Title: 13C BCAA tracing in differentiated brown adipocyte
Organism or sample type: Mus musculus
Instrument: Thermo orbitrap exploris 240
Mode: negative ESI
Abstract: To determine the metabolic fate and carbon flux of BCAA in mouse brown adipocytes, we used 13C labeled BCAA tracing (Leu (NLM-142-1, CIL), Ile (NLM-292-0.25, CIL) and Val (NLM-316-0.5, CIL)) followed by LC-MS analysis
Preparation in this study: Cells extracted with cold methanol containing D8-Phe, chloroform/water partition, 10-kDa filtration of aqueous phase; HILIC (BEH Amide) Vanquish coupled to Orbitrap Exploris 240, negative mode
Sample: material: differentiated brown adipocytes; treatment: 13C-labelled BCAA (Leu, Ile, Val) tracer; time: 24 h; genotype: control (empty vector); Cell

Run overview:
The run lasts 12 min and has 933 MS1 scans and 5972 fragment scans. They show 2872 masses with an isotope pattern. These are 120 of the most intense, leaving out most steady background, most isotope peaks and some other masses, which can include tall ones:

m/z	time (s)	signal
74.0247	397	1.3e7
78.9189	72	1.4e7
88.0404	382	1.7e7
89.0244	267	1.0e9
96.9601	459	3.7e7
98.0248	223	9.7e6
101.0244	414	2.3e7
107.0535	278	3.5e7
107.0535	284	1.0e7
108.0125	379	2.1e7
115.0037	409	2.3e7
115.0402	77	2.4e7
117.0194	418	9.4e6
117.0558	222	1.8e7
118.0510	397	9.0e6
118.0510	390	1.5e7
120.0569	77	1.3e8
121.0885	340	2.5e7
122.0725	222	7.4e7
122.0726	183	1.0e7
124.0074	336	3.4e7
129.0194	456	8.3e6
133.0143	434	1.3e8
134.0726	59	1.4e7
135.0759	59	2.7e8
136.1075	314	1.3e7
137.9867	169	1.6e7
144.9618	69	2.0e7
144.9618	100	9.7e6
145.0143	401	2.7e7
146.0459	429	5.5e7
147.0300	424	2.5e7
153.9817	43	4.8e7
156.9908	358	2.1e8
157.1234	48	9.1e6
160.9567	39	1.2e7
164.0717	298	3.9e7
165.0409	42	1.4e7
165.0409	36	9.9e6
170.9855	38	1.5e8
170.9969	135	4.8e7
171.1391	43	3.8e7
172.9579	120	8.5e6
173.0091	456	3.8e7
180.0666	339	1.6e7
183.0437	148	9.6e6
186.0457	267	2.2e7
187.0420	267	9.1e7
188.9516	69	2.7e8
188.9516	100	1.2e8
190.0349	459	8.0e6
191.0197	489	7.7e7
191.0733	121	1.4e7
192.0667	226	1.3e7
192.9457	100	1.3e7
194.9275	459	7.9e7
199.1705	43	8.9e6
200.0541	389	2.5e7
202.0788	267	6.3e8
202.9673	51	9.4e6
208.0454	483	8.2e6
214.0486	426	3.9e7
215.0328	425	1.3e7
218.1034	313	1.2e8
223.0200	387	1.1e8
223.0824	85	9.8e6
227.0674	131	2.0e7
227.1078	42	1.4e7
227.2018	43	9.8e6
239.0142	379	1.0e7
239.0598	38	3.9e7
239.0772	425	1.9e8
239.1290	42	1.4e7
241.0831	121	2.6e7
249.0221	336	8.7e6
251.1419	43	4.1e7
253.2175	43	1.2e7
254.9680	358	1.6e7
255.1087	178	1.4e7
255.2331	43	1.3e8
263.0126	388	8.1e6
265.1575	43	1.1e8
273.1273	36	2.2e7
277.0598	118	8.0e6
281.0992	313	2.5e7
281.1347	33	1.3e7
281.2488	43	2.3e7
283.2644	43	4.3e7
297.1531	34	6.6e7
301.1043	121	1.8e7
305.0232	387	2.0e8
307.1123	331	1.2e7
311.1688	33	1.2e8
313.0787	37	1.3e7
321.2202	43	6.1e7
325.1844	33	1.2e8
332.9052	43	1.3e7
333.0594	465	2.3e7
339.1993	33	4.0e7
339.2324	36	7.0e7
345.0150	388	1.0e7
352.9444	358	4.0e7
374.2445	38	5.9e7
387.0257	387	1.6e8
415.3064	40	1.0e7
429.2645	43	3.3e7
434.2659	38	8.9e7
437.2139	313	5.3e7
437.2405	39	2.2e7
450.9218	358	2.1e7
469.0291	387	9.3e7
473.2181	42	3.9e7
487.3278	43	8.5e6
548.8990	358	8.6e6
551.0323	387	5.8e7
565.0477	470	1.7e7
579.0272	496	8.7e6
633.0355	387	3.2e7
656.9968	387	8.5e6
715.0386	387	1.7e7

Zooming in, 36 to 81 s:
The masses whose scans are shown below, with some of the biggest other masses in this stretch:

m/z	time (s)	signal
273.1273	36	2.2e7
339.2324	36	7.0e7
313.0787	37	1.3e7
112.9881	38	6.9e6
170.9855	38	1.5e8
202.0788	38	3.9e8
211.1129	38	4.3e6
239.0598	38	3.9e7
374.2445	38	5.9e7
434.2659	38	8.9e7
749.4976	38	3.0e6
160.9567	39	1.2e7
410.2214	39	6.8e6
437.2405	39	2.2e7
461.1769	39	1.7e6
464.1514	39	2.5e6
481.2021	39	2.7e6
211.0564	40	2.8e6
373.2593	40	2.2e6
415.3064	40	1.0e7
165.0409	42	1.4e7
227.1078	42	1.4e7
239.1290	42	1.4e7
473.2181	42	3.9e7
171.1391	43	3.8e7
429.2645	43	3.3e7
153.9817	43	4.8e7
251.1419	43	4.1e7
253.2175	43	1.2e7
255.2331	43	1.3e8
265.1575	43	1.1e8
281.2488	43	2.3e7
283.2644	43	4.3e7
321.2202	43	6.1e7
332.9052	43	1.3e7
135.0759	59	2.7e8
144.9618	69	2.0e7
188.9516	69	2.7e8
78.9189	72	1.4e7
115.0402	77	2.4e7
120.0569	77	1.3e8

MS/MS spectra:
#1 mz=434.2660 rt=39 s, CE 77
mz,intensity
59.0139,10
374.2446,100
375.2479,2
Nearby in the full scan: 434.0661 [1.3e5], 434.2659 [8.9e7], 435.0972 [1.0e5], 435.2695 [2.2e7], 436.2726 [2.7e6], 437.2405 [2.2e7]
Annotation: Likely formula C21H33N3O3 ([M+CH3COO]-, ion C23H36N3O5-). Confidence 0.78.
Assigned peaks: 59.0139: C2H3O2-; 374.2446: C21H32N3O3-
Chance of each structure for C21H33N3O3 [M+CH3COO]-: CC(C)(C)C(=O)Nc1cc(NC(=O)C(C)(C)C)cc(NC(=O)C(C)(C)C)c1 (0.49); N-[3,5-bis(3-methylbutanoylamino)phenyl]-3-methylbutanamide, CC(C)CC(=O)Nc1cc(NC(=O)CC(C)C)cc(NC(=O)CC(C)C)c1 (0.04); none of these (0.47)

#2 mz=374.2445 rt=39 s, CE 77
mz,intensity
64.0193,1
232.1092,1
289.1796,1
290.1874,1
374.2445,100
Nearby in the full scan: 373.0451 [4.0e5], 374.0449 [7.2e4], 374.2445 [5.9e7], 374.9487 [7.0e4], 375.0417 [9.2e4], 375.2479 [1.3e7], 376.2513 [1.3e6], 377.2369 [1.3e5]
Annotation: Elutes with scan 1, and the two masses fit one molecule, C21H33N3O3, as [M+CH3COO]- there and [M-H]- here. [M-H]- of C21H33N3O3; best candidate, uncertain: CC(C)(C)C(=O)Nc1cc(NC(=O)C(C)(C)C)cc(NC(=O)C(C)(C)C)c1. Confidence 0.53.
Assigned peaks: 64.0193: C4H2N-; 232.1092: C12H14N3O2-; 289.1796: C16H23N3O2-•; 290.1874: C16H24N3O2-; 374.2445: precursor
Chance of each structure for C21H33N3O3 [M-H]-: CC(C)(C)C(=O)Nc1cc(NC(=O)C(C)(C)C)cc(NC(=O)C(C)(C)C)c1 (0.53); none of these (0.47)

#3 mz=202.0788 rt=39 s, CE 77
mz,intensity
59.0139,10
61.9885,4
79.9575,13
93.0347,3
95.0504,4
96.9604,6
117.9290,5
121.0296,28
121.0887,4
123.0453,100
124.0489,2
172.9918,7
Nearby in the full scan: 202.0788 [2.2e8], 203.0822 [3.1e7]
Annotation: Not annotated.

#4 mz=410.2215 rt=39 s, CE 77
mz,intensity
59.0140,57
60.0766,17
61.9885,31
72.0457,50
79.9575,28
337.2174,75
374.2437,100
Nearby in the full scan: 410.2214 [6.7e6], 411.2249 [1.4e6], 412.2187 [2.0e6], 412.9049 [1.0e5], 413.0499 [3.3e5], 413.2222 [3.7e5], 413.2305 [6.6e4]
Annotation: Comes out with scan 2, and together they fit one molecule, C21H33N3O3, as [M-H]- there and [M+Cl]- here. That would make the ion C21H33ClN3O3-.
Assigned peaks: 59.0140: C2H3O2-; 72.0457: C3H6NO-; 337.2174: C20H32ClNO-•

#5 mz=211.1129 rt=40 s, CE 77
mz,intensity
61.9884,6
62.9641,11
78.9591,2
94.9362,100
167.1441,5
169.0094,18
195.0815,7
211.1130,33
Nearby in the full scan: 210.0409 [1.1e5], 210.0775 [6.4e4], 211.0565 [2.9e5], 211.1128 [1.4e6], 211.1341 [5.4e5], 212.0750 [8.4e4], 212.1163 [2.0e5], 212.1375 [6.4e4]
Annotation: The ion is C15H15O-. A better scan would help confirm this. Some main peaks are unassigned, so the spectrum may be mixed.

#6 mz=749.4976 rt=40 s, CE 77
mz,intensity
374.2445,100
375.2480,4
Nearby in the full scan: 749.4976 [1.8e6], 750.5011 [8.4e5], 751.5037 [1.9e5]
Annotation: Elutes with scan 2, and together they fit one molecule, C21H33N3O3, as [M-H]- there and [2M-H]- here. The ion is then C42H65N6O6-.
Assigned peaks: 374.2445: C21H32N3O3-

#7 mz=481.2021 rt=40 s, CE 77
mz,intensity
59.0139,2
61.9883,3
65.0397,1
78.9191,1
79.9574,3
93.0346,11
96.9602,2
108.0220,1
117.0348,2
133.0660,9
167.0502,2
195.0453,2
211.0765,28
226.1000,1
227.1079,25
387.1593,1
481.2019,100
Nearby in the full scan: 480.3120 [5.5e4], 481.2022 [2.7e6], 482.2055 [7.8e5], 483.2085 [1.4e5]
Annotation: The ion is C31H29O5-. Confidence 0.99.
Assigned peaks: 59.0139: C2H3O2-; 93.0346: C6H5O-; 117.0348: C8H5O-; 133.0660: C9H9O-; 167.0502: C12H7O-; 195.0453: C13H7O2-; 211.0765: C14H11O2-; 227.1079: C15H15O2-; 481.2019: precursor

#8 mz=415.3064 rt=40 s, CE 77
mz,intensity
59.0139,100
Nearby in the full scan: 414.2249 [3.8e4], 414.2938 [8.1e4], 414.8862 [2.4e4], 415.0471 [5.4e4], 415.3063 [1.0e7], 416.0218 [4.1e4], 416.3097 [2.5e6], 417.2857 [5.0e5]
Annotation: Ion formula probably C23H43O6-. Confidence 0.89.
Assigned peaks: 59.0139: C2H3O2-

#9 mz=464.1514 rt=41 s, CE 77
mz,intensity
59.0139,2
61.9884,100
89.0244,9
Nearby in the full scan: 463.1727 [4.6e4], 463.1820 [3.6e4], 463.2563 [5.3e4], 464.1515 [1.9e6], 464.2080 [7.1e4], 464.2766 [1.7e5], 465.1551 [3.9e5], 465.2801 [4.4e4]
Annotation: Small ions: 89.0244 C3H5O3-. Tentative formulas, best first: C19H31NO8PS- 0.22.

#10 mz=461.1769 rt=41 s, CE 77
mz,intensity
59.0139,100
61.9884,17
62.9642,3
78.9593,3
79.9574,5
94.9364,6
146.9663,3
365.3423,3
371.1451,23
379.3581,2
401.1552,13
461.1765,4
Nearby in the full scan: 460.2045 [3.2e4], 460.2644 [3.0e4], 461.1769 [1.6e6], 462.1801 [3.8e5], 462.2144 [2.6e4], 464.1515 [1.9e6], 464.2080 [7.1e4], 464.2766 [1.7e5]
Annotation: Precursor loses C2H4O2 to 401.1552. Small ions: 59.0139 C2H3O2-. Tentative formulas, best first: C21H34O7PS- 0.24.

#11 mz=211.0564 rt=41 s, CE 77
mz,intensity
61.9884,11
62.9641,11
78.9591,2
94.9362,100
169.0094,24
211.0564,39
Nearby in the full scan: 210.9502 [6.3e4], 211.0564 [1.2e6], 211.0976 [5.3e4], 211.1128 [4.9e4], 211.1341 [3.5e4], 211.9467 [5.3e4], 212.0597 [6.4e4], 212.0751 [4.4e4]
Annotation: The ion is C7H16O3PS-. Confidence 0.99.
Assigned peaks: 169.0094: C4H10O3PS-; 211.0564: precursor

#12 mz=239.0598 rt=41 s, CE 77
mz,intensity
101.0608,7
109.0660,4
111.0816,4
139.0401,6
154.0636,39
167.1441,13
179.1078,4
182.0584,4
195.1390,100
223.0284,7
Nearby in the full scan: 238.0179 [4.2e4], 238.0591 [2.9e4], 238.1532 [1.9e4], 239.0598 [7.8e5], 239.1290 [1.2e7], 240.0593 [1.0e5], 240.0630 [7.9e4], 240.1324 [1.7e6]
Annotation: Small ions: 101.0608 C5H9O2-. The spectrum may be mixed.

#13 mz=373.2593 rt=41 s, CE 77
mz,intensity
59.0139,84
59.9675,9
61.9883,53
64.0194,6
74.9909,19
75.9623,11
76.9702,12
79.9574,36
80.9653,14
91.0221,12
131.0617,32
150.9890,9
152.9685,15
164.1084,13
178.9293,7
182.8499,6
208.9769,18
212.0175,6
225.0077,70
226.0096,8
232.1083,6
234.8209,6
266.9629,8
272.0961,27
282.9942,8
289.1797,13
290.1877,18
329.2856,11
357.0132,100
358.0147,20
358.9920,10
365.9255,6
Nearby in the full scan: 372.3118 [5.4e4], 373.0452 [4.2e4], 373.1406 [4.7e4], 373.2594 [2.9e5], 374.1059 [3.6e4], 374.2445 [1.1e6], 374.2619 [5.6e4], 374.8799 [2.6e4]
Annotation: Small ions: 164.1084 C10H14NO-, 131.0617 C8H7N2-, 64.0194 C4H2N-, 59.0139 C2H3O2-.

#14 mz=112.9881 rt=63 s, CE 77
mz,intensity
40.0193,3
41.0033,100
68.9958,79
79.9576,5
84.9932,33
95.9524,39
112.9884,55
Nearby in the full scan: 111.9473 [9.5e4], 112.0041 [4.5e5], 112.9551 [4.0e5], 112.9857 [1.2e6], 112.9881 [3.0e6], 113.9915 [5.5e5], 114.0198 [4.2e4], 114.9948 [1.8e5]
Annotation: Precursor loses CO to 84.9932. Small ions: 41.0033 C2HO-.

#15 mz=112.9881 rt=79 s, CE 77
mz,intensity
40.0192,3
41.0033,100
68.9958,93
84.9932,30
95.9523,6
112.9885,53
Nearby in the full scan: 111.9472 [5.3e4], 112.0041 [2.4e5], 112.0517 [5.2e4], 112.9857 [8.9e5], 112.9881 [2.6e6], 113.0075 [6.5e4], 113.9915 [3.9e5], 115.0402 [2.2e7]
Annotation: Precursor loses CO to 84.9932. Small ions: 41.0033 C2HO-.

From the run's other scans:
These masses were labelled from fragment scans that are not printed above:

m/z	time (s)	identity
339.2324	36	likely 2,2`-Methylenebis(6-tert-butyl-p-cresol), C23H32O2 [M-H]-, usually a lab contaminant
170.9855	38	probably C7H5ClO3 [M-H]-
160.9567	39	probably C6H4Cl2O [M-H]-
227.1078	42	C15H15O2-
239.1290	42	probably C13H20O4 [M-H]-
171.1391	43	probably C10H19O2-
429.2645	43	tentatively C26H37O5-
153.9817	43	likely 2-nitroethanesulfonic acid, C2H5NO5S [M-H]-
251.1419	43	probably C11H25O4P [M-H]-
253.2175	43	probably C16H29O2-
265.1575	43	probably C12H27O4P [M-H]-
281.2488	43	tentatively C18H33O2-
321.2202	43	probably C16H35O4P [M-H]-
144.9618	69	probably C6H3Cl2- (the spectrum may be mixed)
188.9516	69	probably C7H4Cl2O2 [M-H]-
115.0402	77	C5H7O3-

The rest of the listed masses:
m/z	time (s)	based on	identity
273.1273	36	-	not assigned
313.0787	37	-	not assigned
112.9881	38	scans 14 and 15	not assigned
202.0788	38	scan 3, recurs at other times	not assigned (perhaps background, or a peak's tail)
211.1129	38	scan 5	probably C15H15O- (the spectrum may be mixed)
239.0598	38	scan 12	not assigned
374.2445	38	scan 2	tentatively CC(C)(C)C(=O)Nc1cc(NC(=O)C(C)(C)C)cc(NC(=O)C(C)(C)C)c1, C21H33N3O3 [M-H]-, usually a lab contaminant
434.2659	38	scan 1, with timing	probably [M+CH3COO]- of the molecule that gives 374.2445 (C21H33N3O3), usually a lab contaminant
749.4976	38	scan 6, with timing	probably [2M-H]- of the molecule that gives 374.2445 (C21H33N3O3), usually a lab contaminant
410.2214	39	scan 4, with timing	probably [M+Cl]- of the molecule that gives 374.2445 (C21H33N3O3), usually a lab contaminant
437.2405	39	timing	probably [M+NO3]- of the molecule that gives 374.2445 (C21H33N3O3), usually a lab contaminant
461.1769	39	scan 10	not assigned
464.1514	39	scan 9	not assigned
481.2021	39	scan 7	C31H29O5-
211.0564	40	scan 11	C7H16O3PS-
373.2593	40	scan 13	not assigned
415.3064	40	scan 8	tentatively C23H43O6-
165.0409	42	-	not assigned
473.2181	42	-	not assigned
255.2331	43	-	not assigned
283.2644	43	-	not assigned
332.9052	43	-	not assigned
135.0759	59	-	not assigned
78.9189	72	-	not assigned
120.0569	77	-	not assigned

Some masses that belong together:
- At 38 s, 5 masses probably come from one molecule, tentatively CC(C)(C)C(=O)Nc1cc(NC(=O)C(C)(C)C)cc(NC(=O)C(C)(C)C)c1 (C21H33N3O3), usually a lab contaminant: 374.2445 [M-H]-, 434.2659 [M+CH3COO]-, 410.2214 [M+Cl]-, 437.2405 [M+NO3]- and 749.4976 [2M-H]-.